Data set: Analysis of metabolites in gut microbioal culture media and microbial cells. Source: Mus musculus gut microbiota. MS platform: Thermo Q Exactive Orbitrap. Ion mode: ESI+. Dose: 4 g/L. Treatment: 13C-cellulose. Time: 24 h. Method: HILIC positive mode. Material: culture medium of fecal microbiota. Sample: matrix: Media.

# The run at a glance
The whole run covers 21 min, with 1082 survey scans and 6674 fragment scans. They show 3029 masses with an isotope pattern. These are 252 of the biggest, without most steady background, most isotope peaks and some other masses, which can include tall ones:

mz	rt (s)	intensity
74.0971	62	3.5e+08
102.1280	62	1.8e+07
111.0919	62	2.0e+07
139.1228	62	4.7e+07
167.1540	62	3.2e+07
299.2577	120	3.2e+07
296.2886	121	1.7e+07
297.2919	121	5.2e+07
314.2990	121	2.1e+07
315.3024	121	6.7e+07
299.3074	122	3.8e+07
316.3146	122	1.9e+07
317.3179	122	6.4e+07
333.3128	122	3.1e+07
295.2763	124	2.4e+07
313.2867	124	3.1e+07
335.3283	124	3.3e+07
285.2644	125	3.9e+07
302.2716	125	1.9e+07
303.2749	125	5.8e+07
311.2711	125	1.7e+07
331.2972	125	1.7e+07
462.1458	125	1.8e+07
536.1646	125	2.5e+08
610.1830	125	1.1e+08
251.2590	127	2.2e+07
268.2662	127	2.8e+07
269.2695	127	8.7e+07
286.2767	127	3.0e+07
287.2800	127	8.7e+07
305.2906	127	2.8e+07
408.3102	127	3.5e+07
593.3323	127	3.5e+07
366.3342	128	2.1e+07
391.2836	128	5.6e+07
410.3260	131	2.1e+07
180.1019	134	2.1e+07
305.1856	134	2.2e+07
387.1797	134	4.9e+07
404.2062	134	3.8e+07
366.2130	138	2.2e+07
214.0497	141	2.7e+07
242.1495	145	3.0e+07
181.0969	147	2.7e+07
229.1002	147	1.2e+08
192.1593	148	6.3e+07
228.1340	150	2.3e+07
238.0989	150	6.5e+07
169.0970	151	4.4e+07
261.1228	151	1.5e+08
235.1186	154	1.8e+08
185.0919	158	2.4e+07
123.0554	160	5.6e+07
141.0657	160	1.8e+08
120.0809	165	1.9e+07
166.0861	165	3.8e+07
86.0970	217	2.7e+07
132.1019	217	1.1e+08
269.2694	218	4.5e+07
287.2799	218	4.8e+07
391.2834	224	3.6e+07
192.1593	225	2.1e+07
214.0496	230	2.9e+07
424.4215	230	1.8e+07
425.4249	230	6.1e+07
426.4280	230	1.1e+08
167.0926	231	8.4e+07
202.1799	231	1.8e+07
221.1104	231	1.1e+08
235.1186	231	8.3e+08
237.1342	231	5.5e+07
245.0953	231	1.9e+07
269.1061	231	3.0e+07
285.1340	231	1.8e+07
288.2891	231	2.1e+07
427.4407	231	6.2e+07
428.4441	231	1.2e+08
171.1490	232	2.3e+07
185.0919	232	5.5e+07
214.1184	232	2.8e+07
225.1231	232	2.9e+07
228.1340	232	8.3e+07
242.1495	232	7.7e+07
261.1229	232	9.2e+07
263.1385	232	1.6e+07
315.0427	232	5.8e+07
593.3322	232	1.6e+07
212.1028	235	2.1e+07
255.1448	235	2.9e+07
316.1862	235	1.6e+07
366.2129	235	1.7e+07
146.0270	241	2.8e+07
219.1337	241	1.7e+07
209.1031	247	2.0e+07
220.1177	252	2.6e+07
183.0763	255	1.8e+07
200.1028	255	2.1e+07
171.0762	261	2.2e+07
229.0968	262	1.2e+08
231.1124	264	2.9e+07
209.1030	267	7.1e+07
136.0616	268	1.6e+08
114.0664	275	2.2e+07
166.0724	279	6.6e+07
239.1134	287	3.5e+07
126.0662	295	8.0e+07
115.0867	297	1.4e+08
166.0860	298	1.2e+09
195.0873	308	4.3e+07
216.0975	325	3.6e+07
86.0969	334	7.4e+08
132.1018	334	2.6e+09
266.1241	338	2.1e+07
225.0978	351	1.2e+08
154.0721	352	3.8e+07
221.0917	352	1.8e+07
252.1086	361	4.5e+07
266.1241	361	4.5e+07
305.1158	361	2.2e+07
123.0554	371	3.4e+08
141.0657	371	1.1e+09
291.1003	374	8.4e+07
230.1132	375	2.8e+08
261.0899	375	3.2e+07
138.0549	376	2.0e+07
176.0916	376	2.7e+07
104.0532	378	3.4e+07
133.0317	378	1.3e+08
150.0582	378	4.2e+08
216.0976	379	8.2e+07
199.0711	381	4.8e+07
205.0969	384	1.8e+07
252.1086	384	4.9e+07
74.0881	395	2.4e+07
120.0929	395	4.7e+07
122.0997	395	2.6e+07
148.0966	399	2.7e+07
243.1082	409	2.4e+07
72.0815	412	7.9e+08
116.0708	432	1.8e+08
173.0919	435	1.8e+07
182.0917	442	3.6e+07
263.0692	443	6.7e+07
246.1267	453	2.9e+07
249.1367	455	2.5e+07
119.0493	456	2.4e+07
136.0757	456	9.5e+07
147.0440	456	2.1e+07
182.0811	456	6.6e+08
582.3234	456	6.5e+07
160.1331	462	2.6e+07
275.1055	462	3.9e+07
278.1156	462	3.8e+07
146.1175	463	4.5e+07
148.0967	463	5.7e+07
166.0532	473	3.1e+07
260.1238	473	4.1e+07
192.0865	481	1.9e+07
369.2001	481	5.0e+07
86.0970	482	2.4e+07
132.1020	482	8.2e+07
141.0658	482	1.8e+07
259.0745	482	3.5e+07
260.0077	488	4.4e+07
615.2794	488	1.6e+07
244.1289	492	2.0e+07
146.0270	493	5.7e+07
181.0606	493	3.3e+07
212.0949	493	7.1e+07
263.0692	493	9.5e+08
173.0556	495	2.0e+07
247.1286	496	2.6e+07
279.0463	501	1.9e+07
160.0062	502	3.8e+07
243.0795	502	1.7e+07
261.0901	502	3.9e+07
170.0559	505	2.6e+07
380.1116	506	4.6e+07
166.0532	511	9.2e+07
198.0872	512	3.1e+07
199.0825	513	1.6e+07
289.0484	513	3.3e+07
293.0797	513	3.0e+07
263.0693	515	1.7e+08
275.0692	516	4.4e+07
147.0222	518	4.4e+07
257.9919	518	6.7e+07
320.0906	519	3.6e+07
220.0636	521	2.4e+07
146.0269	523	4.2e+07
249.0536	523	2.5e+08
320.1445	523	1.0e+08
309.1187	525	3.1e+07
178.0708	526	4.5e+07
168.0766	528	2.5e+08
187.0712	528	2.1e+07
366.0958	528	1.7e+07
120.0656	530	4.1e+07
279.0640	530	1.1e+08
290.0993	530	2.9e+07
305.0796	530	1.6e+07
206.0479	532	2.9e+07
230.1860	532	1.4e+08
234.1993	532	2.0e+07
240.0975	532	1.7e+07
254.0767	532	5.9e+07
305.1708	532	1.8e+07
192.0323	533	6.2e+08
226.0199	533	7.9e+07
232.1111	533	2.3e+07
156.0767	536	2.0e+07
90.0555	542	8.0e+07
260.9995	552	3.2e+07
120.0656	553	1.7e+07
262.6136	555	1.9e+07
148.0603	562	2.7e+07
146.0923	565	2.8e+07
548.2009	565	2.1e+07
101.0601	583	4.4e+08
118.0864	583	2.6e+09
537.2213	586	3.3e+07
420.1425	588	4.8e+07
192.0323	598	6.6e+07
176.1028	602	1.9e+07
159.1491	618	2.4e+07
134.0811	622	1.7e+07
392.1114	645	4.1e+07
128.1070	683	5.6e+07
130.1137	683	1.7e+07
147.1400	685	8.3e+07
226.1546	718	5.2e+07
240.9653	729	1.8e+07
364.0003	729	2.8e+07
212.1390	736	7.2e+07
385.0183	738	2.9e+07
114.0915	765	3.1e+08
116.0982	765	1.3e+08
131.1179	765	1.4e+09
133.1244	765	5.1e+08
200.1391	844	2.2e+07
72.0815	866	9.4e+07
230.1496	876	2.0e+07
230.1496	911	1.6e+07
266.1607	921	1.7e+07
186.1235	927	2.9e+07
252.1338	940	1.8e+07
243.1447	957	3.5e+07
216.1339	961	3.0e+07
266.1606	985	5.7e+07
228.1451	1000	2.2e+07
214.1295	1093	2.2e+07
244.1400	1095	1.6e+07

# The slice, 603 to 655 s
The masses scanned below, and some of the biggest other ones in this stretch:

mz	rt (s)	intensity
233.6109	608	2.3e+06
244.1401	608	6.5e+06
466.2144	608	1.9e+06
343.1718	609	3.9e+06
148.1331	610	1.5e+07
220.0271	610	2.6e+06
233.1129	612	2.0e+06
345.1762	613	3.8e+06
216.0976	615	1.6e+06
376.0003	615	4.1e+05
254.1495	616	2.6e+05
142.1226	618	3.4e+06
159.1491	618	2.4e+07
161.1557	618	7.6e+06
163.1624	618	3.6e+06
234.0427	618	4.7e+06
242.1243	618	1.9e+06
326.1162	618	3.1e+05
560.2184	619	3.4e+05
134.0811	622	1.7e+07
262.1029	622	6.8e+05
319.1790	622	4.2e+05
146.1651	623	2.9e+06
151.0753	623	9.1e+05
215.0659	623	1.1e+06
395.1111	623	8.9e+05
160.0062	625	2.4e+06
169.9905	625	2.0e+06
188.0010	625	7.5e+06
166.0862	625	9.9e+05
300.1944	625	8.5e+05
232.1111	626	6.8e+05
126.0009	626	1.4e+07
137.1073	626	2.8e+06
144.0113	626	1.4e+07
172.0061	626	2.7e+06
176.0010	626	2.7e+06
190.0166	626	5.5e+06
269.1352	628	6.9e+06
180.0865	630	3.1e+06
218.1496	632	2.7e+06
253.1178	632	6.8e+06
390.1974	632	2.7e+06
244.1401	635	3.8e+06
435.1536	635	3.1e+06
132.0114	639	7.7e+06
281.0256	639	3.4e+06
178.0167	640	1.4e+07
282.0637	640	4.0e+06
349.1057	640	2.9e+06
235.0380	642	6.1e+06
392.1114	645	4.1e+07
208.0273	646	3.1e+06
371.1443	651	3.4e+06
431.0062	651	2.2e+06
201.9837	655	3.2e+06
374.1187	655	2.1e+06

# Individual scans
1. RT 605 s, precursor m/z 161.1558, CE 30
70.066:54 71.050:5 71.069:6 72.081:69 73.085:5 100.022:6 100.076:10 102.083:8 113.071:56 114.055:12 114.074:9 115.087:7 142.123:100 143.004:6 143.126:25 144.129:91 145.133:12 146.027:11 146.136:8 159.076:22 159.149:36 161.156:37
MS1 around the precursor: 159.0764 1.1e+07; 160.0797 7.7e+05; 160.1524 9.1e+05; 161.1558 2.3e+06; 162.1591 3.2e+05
Ion C8H19N2O+, likely [M+H]+ of C8H18N2O; structure open. Confidence 0.92. Class: Carboximidic acids and derivatives. The selected precursor is its M+2 isotope peak.

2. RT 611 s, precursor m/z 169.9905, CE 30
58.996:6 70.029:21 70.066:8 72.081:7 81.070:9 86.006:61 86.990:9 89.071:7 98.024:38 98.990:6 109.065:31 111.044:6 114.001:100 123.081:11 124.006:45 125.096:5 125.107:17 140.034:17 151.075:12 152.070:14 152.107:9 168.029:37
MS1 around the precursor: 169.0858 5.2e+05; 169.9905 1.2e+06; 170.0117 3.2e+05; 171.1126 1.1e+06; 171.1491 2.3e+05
Tentative composition C6H4NO3S+. Confidence 0.79.
Assigned peaks:
70.029 = C3H4NO+ (loss of C3O2S)
86.006 = C3H4NS+ (loss of C3O3)
86.990 = C3H3OS+ (loss of C3HNO2)
98.024 = C4H4NO2+ (loss of C2OS)
98.990 = C4H3OS+ (loss of C2HNO2)
114.001 = C4H4NOS+ (loss of C2O2)

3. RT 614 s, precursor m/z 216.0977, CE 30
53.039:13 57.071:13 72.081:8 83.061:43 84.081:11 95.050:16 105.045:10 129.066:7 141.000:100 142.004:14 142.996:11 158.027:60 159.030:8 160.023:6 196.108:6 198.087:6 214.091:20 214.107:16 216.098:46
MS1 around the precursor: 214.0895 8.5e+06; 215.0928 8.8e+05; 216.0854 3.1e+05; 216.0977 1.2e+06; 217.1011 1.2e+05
Tentative composition C8H14N3O4+. This spectrum alone may not be enough to confirm it. Much of the strong signal is not assigned to this ion.

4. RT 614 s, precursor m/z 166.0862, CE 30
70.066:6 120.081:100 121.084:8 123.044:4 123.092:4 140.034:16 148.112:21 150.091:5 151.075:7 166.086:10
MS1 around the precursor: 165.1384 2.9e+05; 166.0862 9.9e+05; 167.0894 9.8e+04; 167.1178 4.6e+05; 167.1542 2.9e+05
The ion is C9H12NO2+. Confidence 1.00.
Assigned peaks:
70.066 = C4H8N+ (loss of C5H4O2)
120.081 = C8H10N+ (loss of CH2O2)
123.044 = C7H7O2+ (loss of C2H5N)
166.086 = C9H12NO2+ (precursor)
Possible structures (probability):
Cinnamic acid, O=C(O)C=Cc1ccccc1 as [M+NH4]+ 0.25
Phenylalanine, NC(Cc1ccccc1)C(=O)O as [M+H]+ 0.12
none of these 0.63

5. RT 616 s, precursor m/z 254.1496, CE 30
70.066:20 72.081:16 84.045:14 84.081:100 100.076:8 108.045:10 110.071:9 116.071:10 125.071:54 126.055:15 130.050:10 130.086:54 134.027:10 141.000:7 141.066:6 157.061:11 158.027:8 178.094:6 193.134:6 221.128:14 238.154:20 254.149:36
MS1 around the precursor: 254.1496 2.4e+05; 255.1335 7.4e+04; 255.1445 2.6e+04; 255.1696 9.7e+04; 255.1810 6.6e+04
Tentative composition C12H20N3O3+. This spectrum alone may not be enough to confirm it. Confidence 0.76.
Assigned peaks:
70.066 = C4H8N+ (loss of C8H12N2O3)
72.081 = C4H10N+ (loss of C8H10N2O3)
84.045 = C4H6NO+ (loss of C8H14N2O2)
84.081 = C5H10N+ (loss of C7H10N2O3)
100.076 = C5H10NO+ (loss of C7H10N2O2)
108.045 = C6H6NO+ (loss of C6H14N2O2)
110.071 = C5H8N3+ (loss of C7H12O3)
116.071 = C5H10NO2+ (loss of C7H10N2O)
125.071 = C6H9N2O+ (loss of C6H11NO2)
126.055 = C6H8NO2+ (loss of C6H12N2O)
130.050 = C5H8NO3+ (loss of C7H12N2)
130.086 = C6H12NO2+ (loss of C6H8N2O)
141.066 = C6H9N2O2+ (loss of C6H11NO)
157.061 = C6H9N2O3+ (loss of C6H11N)
193.134 = C11H17N2O+ (loss of CH3NO2)

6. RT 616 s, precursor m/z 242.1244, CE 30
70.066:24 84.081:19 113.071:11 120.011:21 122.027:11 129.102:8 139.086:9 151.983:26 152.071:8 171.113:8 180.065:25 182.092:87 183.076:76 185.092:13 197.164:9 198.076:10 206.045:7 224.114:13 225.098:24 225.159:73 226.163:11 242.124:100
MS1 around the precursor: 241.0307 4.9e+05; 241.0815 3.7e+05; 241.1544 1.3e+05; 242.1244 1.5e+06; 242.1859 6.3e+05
Precursor loses NH3 to 225.098, H2O to 224.114. By mass alone: 113.071 C5H9N2O+. No formula scored well. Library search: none.

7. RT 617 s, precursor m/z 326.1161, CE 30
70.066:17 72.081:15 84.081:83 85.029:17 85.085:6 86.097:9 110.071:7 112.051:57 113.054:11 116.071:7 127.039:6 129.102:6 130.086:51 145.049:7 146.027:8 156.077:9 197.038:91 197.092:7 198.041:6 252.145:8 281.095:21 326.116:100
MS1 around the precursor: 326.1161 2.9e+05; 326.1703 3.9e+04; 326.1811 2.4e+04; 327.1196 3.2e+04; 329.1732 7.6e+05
Precursor loses CH3NO to 281.095. By mass alone: 156.077 C6H10N3O2+, 116.071 C5H10NO2+, 86.097 C5H12N+, 85.029 C4H5O2+, 84.081 C5H10N+, 72.081 C4H10N+, 70.066 C4H8N+. Ranked ion formulas (unconfirmed): C14H20N3O4S+, score 0.32. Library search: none.

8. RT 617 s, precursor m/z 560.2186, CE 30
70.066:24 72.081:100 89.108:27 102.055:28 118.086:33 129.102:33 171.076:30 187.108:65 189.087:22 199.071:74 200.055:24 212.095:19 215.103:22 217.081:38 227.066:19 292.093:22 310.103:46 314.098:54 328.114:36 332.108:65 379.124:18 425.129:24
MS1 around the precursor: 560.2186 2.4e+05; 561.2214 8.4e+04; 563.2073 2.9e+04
Ion C22H34N5O12+, likely [M+H]+ of C22H33N5O12; structure open. Confidence 0.85.
Assigned peaks:
70.066 = C4H8N+
72.081 = C4H10N+
89.108 = C4H13N2+
102.055 = C4H8NO2+
118.086 = C5H12NO2+
129.102 = C6H13N2O+
171.076 = C7H11N2O3+
187.108 = C8H15N2O3+
189.087 = C7H13N2O4+
199.071 = C8H11N2O4+
200.055 = C8H10NO5+
212.095 = C13H12N2O+•
215.103 = C9H15N2O4+
217.081 = C8H13N2O5+
292.093 = C13H14N3O5+
310.103 = C13H16N3O6+
314.098 = C12H16N3O7+
328.114 = C13H18N3O7+
332.108 = C12H18N3O8+

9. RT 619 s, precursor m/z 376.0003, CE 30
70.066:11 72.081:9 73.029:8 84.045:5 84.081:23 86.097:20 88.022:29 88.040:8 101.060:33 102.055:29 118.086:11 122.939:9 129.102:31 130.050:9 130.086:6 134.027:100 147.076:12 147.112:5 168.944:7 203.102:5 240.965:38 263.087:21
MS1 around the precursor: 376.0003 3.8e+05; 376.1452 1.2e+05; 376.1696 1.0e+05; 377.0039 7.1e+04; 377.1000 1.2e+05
By mass alone: 147.076 C5H11N2O3+, 130.050 C5H8NO3+, 118.086 C5H12NO2+, 102.055 C4H8NO2+, 88.040 C3H6NO2+, 86.097 C5H12N+, 84.081 C5H10N+, 84.045 C4H6NO+, 73.029 C3H5O2+, 72.081 C4H10N+, 70.066 C4H8N+. No formula scored well. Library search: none.

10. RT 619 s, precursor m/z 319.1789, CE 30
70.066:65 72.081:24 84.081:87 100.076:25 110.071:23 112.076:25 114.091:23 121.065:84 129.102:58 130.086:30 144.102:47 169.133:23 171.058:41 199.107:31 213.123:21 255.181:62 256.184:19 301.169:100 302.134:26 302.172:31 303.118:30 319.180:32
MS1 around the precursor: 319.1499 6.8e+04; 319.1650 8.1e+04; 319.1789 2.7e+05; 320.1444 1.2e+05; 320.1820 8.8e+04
Precursor loses H2O to 301.169. By mass alone: 84.081 C5H10N+, 72.081 C4H10N+, 70.066 C4H8N+. Ranked ion formulas (unconfirmed): C13H27N4O3S+, score 0.44. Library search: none.

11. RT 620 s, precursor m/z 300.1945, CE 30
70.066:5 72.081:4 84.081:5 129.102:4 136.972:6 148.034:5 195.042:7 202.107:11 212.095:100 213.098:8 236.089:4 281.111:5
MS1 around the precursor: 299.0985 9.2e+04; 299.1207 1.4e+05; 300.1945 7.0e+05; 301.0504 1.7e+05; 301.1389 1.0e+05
By mass alone: 84.081 C5H10N+, 70.066 C4H8N+. No formula scored well. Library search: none.

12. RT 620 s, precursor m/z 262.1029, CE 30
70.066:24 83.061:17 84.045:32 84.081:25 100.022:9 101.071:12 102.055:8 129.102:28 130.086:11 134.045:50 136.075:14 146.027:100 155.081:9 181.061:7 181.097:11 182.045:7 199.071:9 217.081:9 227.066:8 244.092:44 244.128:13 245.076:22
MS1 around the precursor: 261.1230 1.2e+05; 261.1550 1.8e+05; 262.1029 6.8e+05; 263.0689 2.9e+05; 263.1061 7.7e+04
The ion is C9H16N3O6+. Confidence 0.99. Class: Carboxylic acids and derivatives.
Assigned peaks:
70.066 = C4H8N+ (loss of C5H8N2O6)
83.061 = C4H7N2+ (loss of C5H9NO6)
84.045 = C4H6NO+ (loss of C5H10N2O5)
84.081 = C5H10N+ (loss of C4H6N2O6)
101.071 = C4H9N2O+ (loss of C5H7NO5)
102.055 = C4H8NO2+ (loss of C5H8N2O4)
129.102 = C6H13N2O+ (loss of C3H3NO5)
130.086 = C6H12NO2+ (loss of C3H4N2O4)
134.045 = C4H8NO4+ (loss of C5H8N2O2)
136.075 = C8H10NO+ (loss of CH6N2O5)
155.081 = C7H11N2O2+ (loss of C2H5NO4)
181.061 = C8H9N2O3+
182.045 = C8H8NO4+
199.071 = C8H11N2O4+ (loss of CH5NO2)
217.081 = C8H13N2O5+ (loss of CH3NO)
227.066 = C9H11N2O5+ (loss of H2O + NH3)
244.092 = C9H14N3O5+ (loss of H2O)
245.076 = C9H13N2O6+ (loss of NH3)

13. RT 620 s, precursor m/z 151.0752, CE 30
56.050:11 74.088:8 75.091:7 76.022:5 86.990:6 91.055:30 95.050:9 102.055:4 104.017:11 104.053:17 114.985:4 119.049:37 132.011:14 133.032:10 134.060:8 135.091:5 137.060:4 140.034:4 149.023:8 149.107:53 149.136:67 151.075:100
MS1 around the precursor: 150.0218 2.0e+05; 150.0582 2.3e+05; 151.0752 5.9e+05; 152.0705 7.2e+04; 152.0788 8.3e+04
Tentative composition C9H11O2+.

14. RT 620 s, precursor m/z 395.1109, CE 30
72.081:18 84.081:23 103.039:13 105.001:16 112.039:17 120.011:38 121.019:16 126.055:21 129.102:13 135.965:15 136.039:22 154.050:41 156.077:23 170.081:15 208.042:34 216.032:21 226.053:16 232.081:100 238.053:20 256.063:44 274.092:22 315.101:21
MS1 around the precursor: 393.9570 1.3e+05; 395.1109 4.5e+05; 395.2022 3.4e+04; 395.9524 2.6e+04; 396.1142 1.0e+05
By mass alone: 156.077 C6H10N3O2+, 112.039 C5H6NO2+, 103.039 C4H7O3+, 84.081 C5H10N+, 72.081 C4H10N+. Ranked ion formulas (unconfirmed): C14H23N2O9S+, score 0.24. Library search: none.

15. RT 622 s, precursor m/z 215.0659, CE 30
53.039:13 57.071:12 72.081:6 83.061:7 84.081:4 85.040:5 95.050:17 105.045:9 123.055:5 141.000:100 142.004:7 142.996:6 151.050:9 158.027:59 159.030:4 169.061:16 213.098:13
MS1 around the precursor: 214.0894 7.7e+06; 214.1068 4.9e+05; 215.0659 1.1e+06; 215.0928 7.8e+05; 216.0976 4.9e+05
Ion C8H11N2O5+, likely [M+H]+ of C8H10N2O5; structure open. Much of the strong signal is not assigned to this ion. The spectrum may be mixed.

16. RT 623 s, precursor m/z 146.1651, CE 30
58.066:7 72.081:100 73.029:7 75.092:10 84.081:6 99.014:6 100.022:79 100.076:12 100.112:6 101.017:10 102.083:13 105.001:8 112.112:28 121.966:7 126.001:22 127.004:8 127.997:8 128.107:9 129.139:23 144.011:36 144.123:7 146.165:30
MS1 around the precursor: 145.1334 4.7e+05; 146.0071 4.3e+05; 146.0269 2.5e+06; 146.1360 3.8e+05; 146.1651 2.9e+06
[M+H]+ of C7H19N3; best candidate, uncertain: spermidine, NCCCCNCCCN. The spectrum may be mixed.

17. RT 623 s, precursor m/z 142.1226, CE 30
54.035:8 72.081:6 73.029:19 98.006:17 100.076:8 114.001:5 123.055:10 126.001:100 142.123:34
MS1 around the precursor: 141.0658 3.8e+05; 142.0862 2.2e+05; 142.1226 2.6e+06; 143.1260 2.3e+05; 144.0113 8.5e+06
Tentative composition C8H16NO+. Much of the strong signal is not assigned to this ion.

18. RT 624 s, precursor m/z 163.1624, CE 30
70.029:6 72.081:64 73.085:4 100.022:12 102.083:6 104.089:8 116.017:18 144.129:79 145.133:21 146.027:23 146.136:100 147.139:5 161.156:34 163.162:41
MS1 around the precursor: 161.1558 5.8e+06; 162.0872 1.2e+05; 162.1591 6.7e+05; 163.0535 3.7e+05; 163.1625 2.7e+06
Precursor loses NH3 to 146.136. No formula scored well. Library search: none.

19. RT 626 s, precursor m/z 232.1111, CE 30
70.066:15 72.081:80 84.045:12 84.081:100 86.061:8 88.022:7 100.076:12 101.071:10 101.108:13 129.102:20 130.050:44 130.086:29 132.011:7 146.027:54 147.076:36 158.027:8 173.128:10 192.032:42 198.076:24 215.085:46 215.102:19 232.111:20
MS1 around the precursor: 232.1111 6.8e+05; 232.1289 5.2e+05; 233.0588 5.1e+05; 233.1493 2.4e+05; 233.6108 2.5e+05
Tentative composition C9H18N3O2S+. This spectrum alone may not be enough to confirm it. Confidence 0.68.
Assigned peaks:
70.066 = C4H8N+ (loss of C5H10N2O2S)
72.081 = C4H10N+ (loss of C5H8N2O2S)
84.045 = C4H6NO+ (loss of C5H12N2OS)
84.081 = C5H10N+ (loss of C4H8N2O2S)
86.061 = C4H8NO+ (loss of C5H10N2OS)
88.022 = C3H6NS+ (loss of C6H12N2O2)
100.076 = C5H10NO+ (loss of C4H8N2OS)
101.071 = C4H9N2O+ (loss of C5H9NOS)
101.108 = C5H13N2+ (loss of C4H5NO2S)
129.102 = C6H13N2O+ (loss of C3H5NOS)
130.086 = C6H12NO2+ (loss of C3H6N2S)
132.011 = C4H6NO2S+ (loss of C5H12N2)
146.027 = C5H8NO2S+ (loss of C4H10N2)
158.027 = C6H8NO2S+ (loss of C3H10N2)
173.128 = C8H17N2O2+ (loss of CHNS)
215.085 = C9H15N2O2S+ (loss of NH3)
232.111 = C9H18N3O2S+ (precursor)

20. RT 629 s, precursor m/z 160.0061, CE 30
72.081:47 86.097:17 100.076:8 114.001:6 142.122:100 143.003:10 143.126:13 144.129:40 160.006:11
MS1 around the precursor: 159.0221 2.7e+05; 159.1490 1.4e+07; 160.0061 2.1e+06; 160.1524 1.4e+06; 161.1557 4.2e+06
The ion is C5H6NO3S+. Another ion of the same compound would help confirm this. Much of the strong signal is not assigned to this ion.

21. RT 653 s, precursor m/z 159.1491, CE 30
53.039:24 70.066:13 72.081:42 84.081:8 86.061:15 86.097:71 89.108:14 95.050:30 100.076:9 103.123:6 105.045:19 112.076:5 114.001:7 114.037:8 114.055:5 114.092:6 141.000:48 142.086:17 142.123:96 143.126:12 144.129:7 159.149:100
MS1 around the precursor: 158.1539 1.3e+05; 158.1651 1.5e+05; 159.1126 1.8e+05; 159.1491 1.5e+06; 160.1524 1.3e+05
The ion is C8H19N2O+. Confidence 0.99.
Assigned peaks:
53.039 = C4H5+
70.066 = C4H8N+ (loss of C4H11NO)
72.081 = C4H10N+ (loss of C4H9NO)
84.081 = C5H10N+ (loss of C3H9NO)
86.061 = C4H8NO+ (loss of C4H11N)
86.097 = C5H12N+ (loss of C3H7NO)
89.108 = C4H13N2+ (loss of C4H6O)
100.076 = C5H10NO+ (loss of C3H9N)
103.123 = C5H15N2+ (loss of C3H4O)
114.092 = C6H12NO+ (loss of C2H7N)
142.123 = C8H16NO+ (loss of NH3)
159.149 = C8H19N2O+ (precursor)

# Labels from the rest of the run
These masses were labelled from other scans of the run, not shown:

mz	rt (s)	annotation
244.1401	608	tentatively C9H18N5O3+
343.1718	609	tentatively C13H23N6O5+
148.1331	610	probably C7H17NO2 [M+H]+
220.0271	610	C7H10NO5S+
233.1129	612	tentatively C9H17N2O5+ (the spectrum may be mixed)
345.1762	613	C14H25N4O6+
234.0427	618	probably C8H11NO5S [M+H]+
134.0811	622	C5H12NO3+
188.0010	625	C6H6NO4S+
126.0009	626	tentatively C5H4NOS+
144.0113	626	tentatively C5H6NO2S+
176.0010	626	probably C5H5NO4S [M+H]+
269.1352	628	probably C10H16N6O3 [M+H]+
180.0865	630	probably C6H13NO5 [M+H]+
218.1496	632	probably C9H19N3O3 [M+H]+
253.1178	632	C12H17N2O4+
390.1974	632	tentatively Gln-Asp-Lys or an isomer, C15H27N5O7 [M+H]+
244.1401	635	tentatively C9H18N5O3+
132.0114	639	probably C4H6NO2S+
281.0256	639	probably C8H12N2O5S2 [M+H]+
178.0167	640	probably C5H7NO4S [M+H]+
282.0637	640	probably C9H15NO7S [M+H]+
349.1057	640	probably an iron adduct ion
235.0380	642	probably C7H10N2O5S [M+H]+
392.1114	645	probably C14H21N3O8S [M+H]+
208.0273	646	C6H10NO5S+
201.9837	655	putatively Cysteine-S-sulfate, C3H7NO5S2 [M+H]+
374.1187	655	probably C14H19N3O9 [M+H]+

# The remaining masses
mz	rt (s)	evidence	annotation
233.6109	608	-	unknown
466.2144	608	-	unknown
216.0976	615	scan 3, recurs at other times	tentatively C8H14N3O4+ (the spectrum may be mixed) (perhaps background, or a peak's tail)
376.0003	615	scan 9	unknown
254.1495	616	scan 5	tentatively C12H20N3O3+
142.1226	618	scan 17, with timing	C8H16NO+, probably an in-source fragment of the molecule that gives 159.1491 (C8H19N2O+)
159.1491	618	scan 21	C8H19N2O+
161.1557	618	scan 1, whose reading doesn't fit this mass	unknown
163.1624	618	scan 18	unknown
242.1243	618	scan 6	unknown
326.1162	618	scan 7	unknown
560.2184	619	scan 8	probably C22H33N5O12 [M+H]+
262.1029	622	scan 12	C9H16N3O6+
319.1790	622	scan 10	unknown
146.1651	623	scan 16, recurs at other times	tentatively spermidine, C7H19N3 [M+H]+ (the spectrum may be mixed) (perhaps background, or a peak's tail)
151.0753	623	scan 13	tentatively C9H11O2+
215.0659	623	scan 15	probably C8H10N2O5 [M+H]+ (the spectrum may be mixed)
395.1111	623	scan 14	unknown
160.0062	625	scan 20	probably C5H6NO3S+ (the spectrum may be mixed)
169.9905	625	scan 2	tentatively C6H4NO3S+
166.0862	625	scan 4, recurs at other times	C9H12NO2+ (perhaps background, or a peak's tail)
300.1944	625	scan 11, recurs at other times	unknown (perhaps background, or a peak's tail)
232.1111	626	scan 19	tentatively C9H18N3O2S+
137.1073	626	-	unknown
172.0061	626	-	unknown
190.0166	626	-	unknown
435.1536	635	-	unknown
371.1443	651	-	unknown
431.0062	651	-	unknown